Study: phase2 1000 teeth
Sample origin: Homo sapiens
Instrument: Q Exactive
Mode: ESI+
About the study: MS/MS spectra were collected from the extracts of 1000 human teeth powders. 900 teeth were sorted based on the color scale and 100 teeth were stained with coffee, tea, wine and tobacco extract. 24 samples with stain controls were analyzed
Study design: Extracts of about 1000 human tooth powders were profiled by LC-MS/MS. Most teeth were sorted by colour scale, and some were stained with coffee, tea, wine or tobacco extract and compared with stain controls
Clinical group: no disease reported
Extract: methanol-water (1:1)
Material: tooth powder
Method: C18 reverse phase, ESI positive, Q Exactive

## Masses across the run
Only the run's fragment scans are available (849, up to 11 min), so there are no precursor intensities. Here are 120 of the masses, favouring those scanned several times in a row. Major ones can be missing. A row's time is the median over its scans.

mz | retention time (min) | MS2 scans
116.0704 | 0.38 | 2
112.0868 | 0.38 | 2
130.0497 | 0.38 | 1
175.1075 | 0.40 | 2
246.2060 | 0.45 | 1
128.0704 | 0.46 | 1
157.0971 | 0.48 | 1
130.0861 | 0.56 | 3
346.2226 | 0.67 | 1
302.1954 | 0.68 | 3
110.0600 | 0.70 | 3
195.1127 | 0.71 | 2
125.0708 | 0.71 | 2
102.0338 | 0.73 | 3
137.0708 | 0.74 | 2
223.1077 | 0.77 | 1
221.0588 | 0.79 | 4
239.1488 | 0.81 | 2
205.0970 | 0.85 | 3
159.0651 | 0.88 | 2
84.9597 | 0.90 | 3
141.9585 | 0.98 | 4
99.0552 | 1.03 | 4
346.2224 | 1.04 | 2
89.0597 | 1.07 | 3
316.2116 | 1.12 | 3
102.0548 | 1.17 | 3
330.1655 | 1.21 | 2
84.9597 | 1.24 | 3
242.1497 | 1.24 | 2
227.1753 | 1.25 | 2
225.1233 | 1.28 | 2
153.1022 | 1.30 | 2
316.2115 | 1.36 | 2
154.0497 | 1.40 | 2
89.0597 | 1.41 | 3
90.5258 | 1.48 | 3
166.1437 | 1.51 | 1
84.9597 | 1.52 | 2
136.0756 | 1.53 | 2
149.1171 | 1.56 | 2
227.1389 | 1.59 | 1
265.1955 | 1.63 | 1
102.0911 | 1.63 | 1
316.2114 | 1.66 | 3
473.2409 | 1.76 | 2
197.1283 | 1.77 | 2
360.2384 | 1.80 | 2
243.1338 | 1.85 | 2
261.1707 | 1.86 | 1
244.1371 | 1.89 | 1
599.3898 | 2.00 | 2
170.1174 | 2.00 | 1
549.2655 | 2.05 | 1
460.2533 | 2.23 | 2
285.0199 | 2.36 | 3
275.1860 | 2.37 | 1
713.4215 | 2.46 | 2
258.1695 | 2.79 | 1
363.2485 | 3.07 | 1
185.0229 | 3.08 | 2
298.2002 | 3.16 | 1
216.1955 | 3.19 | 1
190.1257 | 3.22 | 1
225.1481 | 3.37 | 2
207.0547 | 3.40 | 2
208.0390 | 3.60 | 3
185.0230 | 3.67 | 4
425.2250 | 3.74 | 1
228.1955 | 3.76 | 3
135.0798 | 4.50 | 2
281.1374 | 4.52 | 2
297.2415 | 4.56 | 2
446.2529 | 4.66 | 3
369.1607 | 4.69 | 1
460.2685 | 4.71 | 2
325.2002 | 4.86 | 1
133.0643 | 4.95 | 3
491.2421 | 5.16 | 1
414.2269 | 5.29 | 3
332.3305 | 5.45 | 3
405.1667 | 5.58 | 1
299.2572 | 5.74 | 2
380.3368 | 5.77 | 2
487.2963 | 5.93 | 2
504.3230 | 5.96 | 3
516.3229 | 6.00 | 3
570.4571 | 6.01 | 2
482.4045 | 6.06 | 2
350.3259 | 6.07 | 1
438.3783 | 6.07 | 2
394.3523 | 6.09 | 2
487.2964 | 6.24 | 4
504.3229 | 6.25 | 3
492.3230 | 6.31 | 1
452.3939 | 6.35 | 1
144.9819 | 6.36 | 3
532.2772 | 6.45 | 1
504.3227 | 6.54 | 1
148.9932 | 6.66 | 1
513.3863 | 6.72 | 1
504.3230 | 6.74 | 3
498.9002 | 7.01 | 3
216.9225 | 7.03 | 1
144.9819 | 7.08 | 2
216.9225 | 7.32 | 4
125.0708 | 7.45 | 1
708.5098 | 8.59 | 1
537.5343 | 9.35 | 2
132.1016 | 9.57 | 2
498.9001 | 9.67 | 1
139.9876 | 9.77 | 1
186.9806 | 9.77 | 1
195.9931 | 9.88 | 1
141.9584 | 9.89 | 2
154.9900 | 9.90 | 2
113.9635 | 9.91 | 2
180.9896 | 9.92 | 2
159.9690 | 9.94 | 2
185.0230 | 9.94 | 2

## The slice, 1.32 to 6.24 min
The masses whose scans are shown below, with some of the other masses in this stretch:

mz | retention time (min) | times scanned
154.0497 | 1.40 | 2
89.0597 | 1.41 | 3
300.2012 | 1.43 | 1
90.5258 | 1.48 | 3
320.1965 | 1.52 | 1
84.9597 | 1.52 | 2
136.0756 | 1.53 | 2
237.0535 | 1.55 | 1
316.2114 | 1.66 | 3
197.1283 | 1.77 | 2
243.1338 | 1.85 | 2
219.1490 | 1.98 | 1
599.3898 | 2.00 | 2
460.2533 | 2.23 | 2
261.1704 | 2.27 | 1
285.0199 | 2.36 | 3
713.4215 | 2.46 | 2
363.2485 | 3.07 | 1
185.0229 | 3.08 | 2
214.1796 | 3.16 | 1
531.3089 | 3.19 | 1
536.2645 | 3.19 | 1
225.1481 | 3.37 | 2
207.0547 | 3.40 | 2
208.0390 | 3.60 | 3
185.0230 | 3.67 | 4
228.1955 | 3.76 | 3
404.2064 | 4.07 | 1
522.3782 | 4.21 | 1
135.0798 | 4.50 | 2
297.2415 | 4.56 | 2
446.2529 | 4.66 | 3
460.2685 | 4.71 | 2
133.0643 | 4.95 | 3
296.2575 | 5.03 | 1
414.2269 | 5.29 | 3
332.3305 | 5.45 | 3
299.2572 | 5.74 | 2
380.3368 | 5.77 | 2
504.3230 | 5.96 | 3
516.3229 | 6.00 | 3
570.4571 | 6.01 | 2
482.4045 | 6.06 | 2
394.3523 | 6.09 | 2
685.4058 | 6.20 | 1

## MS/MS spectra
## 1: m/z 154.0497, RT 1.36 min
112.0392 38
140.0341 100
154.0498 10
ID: C7H8NO3+; most likely C7H7NO3 as [M+H]+. No structure assigned.
Possible structures for C7H7NO3 [M+H]+ (probability): methyl 5-hydroxypyridine-2-carboxylate, COC(=O)c1ccc(O)cn1, p=13% | 5-hydroxy-3-methoxypyridine-2-carbaldehyde, COc1cc(O)cnc1C=O, p=7% | methyl 2-oxo-1H-pyridine-3-carboxylate, COC(=O)c1ccc[nH]c1=O, p=5% | 6-Methoxynicotinic acid, COc1ccc(C(=O)O)cn1, p=4% | other, p=71%
Peak formulas, by exact mass: 112.0392 C5H6NO2+ loss of C2H2O | 140.0341 C6H6NO3+ loss of CH2 | 154.0498 C7H8NO3+ (precursor)

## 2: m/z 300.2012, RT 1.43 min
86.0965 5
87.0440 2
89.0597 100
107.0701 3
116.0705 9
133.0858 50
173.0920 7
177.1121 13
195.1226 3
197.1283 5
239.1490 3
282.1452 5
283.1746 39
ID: [M+NH4]+ of C12H26O7: Hexaethylene glycol, OCCOCCOCCOCCOCCOCCO. Class: Organooxygen compounds.
Possible structures for C12H26O7 [M+NH4]+ (probability): Hexaethylene glycol, OCCOCCOCCOCCOCCOCCO, p=93% | other, p=7%
Peak formulas, by exact mass: 89.0597 C4H9O2+ | 133.0858 C6H13O3+ | 283.1746 C12H27O7+ loss of NH3

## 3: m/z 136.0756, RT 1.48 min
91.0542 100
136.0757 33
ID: The ion is C8H10NO+. Class: Benzene and substituted derivatives.
Peak formulas, by exact mass: 91.0542 C7H7+ loss of CH3NO | 136.0757 C8H10NO+ (precursor)

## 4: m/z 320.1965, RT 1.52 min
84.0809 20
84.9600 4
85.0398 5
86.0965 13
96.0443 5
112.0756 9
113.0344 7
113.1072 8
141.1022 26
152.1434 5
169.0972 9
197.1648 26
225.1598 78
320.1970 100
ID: The ion is C17H26N3O3+.
Peak formulas, by exact mass: 84.0809 C5H10N+ | 85.0398 C3H5N2O+ | 86.0965 C5H12N+ | 96.0443 C5H6NO+ | 112.0756 C6H10NO+ | 113.0344 C4H5N2O2+ | 113.1072 C6H13N2+ | 141.1022 C7H13N2O+ | 152.1434 C10H18N+ | 169.0972 C8H13N2O2+ | 197.1648 C11H21N2O+ | 225.1598 C12H21N2O2+ loss of C5H5NO | 320.1970 C17H26N3O3+ (precursor)

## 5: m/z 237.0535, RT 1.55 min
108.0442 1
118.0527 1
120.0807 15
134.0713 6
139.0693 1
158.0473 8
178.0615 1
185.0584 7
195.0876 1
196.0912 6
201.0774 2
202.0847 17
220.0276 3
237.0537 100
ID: C10H10ClN4O+; most likely C10H9ClN4O as [M+H]+. No structure assigned.
Peak formulas, by exact mass: 120.0807 C8H10N+ | 134.0713 C7H8N3+ | 201.0774 C10H9N4O+ loss of HCl | 202.0847 C10H10N4O+• | 220.0276 C10H7ClN3O+ loss of NH3 | 237.0537 C10H10ClN4O+ (precursor)

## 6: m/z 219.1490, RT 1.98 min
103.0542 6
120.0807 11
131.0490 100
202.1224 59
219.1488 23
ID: The ion is C13H19N2O+. Class: Cinnamic acids and derivatives.
Peak formulas, by exact mass: 103.0542 C8H7+ | 120.0807 C8H10N+ loss of C5H9NO | 131.0490 C9H7O+ loss of C4H12N2 | 202.1224 C13H16NO+ loss of NH3 | 219.1488 C13H19N2O+ (precursor)

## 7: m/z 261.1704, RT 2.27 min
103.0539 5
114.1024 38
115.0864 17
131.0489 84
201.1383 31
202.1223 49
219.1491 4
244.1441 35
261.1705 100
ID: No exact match. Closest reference: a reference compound, C=CC(=O)NCCCCN=C(N)N ([M+H]+ 185.1397), shifted by +76.0313 (+C6H4). (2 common, 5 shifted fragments) Formula C14H20N4O, [M+H]+. Treat the relationship as a lead only.
Peak formulas, by exact mass: 114.1024 C5H12N3+ | 115.0864 C5H11N2O+ | 131.0489 C9H7O+ | 201.1383 C13H17N2+ loss of CH4N2O | 202.1223 C13H16NO+ loss of CH5N3 | 219.1491 C13H19N2O+ loss of CH2N2 | 244.1441 C14H18N3O+ loss of NH3 | 261.1705 C14H21N4O+ (precursor)

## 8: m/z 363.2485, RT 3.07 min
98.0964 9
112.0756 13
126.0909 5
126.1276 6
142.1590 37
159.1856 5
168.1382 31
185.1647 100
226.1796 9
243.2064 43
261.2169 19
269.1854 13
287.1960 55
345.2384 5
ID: C17H35N2O6+; most likely C17H34N2O6 as [M+H]+. No structure assigned.
Possible structures for C17H34N2O6 [M+H]+ (probability): O=C(NCCCCCCCCCNC(=O)OCCCO)OCCCO (in silico), p=15% | other, p=85%
Peak formulas, by exact mass: 98.0964 C6H12N+ | 112.0756 C6H10NO+ | 126.0909 C7H12NO+ | 126.1276 C8H16N+ | 142.1590 C9H20N+ | 159.1856 C9H23N2+ | 168.1382 C10H18NO+ | 185.1647 C10H21N2O+ | 226.1796 C13H24NO2+ | 243.2064 C13H27N2O2+ | 261.2169 C13H29N2O3+ | 269.1854 C14H25N2O3+ | 287.1960 C14H27N2O4+ loss of C3H8O2 | 345.2384 C17H33N2O5+ loss of H2O

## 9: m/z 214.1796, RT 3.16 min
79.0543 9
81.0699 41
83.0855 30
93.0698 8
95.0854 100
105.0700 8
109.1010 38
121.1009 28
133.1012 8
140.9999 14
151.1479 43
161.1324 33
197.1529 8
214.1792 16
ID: The ion is C12H24NO2+.
Peak formulas, by exact mass: 79.0543 C6H7+ | 81.0699 C6H9+ | 83.0855 C6H11+ | 93.0698 C7H9+ | 95.0854 C7H11+ | 105.0700 C8H9+ | 109.1010 C8H13+ | 121.1009 C9H13+ | 133.1012 C10H13+ | 151.1479 C11H19+ loss of CH5NO2 | 161.1324 C12H17+ loss of 2 H2O + NH3 | 197.1529 C12H21O2+ loss of NH3 | 214.1792 C12H24NO2+ (precursor)

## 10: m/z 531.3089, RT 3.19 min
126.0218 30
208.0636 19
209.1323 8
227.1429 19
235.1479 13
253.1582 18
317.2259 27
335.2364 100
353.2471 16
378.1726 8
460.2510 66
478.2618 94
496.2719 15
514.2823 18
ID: C26H47N2O7S+; most likely C26H43NO7S as [M+NH4]+. No structure assigned. Class: Steroids and steroid derivatives.
Possible structures for C26H43NO7S [M+NH4]+ (probability): 7-oxo-taurodeoxycholate, CC(CCC(=O)NCCS(=O)(=O)O)C1CCC2C3C(=O)CC4CC(O)CCC4(C)C3CC(O)C12C, p=44% | other, p=56%
Peak formulas, by exact mass: 126.0218 C2H8NO3S+ | 208.0636 C7H14NO4S+ | 227.1429 C16H19O+ | 460.2510 C26H38NO4S+ | 478.2618 C26H40NO5S+ loss of 2 H2O + NH3 | 496.2719 C26H42NO6S+ loss of H2O + NH3 | 514.2823 C26H44NO7S+ loss of NH3

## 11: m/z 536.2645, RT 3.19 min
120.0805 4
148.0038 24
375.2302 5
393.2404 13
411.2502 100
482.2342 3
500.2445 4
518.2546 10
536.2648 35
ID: Comes out with scan 10, and together they fit one molecule, C26H43NO7S, as [M+NH4]+ there and [M+Na]+ here. Likely CC(CCC(=O)NCCS(=O)(=O)O)C1CCC2C3C(O)CC4CC(=O)CCC4(C)C3CC(O)C12C or a close isomer (C26H43NO7S, [M+Na]+). Class: Steroids and steroid derivatives.
Possible structures for C26H43NO7S [M+Na]+ (probability): CC(CCC(=O)NCCS(=O)(=O)O)C1CCC2C3C(O)CC4CC(=O)CCC4(C)C3CC(O)C12C, p=29% | other, p=71%
Peak formulas, by exact mass: 411.2502 C24H36NaO4+ | 518.2546 C26H41NNaO6S+ loss of H2O | 536.2648 C26H43NNaO7S+ (precursor)

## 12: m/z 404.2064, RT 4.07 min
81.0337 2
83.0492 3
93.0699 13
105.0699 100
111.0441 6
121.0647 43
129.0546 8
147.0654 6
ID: The ion is C22H30NO6+.
Peak formulas, by exact mass: 93.0699 C7H9+ | 105.0699 C8H9+ | 111.0441 C6H7O2+ | 121.0647 C8H9O+ | 129.0546 C6H9O3+ | 147.0654 C6H11O4+

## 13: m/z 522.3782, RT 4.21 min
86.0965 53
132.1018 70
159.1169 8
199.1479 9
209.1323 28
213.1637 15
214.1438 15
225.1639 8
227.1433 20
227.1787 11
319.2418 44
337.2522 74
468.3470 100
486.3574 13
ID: [M+H]+ of C30H51NO6: Leucocholic acid, CC(C)CC(NC(=O)CCC(C)C1CCC2C3C(O)CC4CC(O)CCC4(C)C3CC(O)C12C)C(=O)O, or an isomer much like it. Class: Steroids and steroid derivatives.
Possible structures for C30H51NO6 [M+H]+ (probability): Leucocholic acid, CC(C)CC(NC(=O)CCC(C)C1CCC2C3C(O)CC4CC(O)CCC4(C)C3CC(O)C12C)C(=O)O, p=8% | Ile-CA, CCC(C)C(NC(=O)CCC(C)C1CCC2C3C(O)CC4CC(O)CCC4(C)C3CC(O)C12C)C(=O)O, p=6% | CC(CCC(=O)NCCCCCC(=O)O)C1CCC2C3C(O)CC4CC(O)CCC4(C)C3CC(O)C12C, p=6% | CCC(C)C(NC(=O)CCC(C)C1CCC2C3CC(O)C4CC(O)CCC4(C)C3CC(O)C12C)C(=O)O, p=3% | COC(=O)C(NC(=O)CCC(C)C1CCC2C3C(O)CC4CC(O)CCC4(C)C3CC(O)C12C)C(C)C, p=3% | other, p=74%
Peak formulas, by exact mass: 86.0965 C5H12N+ | 132.1018 C6H14NO2+ | 159.1169 C12H15+ | 199.1479 C15H19+ | 209.1323 C16H17+ | 213.1637 C16H21+ | 214.1438 C11H20NO3+ | 225.1639 C17H21+ | 227.1433 C16H19O+ | 227.1787 C17H23+ | 468.3470 C30H46NO3+ loss of 3 H2O | 486.3574 C30H48NO4+ loss of 2 H2O

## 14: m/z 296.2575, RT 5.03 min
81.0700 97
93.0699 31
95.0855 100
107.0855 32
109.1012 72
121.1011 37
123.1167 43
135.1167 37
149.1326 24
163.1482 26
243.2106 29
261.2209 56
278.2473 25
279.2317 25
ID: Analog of rosiptor (C=C1CCC2C(CN)C(C3(C)CCC(O)CC3CO)CCC12C); mass difference -26.0157, -C2H2. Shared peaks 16, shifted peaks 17. Ion C18H34NO2+, neutral C18H33NO2. The link is tentative.
Peak formulas, by exact mass: 81.0700 C6H9+ | 93.0699 C7H9+ | 95.0855 C7H11+ | 107.0855 C8H11+ | 109.1012 C8H13+ | 121.1011 C9H13+ | 123.1167 C9H15+ | 135.1167 C10H15+ | 149.1326 C11H17+ | 163.1482 C12H19+ | 243.2106 C18H27+ loss of 2 H2O + NH3 | 261.2209 C18H29O+ loss of H2O + NH3 | 278.2473 C18H32NO+ loss of H2O

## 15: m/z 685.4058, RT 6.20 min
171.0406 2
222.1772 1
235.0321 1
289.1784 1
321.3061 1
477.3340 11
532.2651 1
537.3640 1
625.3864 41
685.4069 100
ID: The ion is C41H58NaO7+.
Peak formulas, by exact mass: 625.3864 C39H54NaO5+ loss of C2H4O2 | 685.4069 C41H58NaO7+ (precursor)

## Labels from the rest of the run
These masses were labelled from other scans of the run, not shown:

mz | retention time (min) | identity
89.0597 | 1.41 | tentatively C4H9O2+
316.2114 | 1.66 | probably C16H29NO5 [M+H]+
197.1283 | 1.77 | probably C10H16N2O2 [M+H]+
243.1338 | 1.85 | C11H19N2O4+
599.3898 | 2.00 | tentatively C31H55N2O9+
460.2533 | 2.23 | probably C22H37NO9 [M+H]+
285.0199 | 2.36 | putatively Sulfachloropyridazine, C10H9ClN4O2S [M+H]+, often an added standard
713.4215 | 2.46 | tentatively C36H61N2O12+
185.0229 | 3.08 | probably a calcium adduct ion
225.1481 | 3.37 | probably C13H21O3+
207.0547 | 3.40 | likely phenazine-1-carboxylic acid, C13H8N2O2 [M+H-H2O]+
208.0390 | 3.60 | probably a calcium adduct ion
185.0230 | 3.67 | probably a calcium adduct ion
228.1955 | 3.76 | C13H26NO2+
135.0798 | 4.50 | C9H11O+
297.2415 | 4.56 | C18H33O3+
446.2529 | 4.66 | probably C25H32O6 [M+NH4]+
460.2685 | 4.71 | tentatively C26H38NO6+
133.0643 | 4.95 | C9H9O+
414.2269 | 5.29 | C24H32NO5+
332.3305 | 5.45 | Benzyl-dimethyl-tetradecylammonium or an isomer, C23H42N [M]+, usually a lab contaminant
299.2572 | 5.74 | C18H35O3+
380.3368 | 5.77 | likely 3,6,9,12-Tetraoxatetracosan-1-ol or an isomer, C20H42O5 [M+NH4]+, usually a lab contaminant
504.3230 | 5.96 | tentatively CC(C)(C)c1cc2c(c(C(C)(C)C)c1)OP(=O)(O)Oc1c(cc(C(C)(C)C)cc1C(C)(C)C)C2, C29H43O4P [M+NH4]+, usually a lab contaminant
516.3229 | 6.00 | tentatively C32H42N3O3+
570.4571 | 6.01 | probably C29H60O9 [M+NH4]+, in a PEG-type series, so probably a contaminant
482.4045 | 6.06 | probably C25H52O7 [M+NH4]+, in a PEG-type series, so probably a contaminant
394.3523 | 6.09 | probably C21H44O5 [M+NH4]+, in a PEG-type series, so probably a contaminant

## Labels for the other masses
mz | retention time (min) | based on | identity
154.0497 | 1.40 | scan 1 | probably C7H7NO3 [M+H]+
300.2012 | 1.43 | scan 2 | Hexaethylene glycol, C12H26O7 [M+NH4]+, usually a lab contaminant
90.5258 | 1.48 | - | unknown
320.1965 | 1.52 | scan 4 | C17H26N3O3+
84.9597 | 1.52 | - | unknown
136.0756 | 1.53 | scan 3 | C8H10NO+
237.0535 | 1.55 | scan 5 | probably C10H9ClN4O [M+H]+
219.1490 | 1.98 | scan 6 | C13H19N2O+
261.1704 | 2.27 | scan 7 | probably C14H20N4O [M+H]+
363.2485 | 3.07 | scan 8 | probably C17H34N2O6 [M+H]+
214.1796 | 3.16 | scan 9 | C12H24NO2+
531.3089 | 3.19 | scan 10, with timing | probably [M+NH4]+ of the molecule that gives 536.2645 (C26H43NO7S)
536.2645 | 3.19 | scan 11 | likely CC(CCC(=O)NCCS(=O)(=O)O)C1CCC2C3C(O)CC4CC(=O)CCC4(C)C3CC(O)C12C or an isomer, C26H43NO7S [M+Na]+
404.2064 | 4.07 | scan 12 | C22H30NO6+
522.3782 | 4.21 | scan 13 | Leucocholic acid or an isomer, C30H51NO6 [M+H]+
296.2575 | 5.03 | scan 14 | C18H34NO2+
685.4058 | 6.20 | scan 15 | C41H58NaO7+

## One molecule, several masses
- At 3.19 min, 2 masses probably come from one molecule, likely CC(CCC(=O)NCCS(=O)(=O)O)C1CCC2C3C(O)CC4CC(=O)CCC4(C)C3CC(O)C12C or an isomer (C26H43NO7S): 536.2645 [M+Na]+ and 531.3089 [M+NH4]+.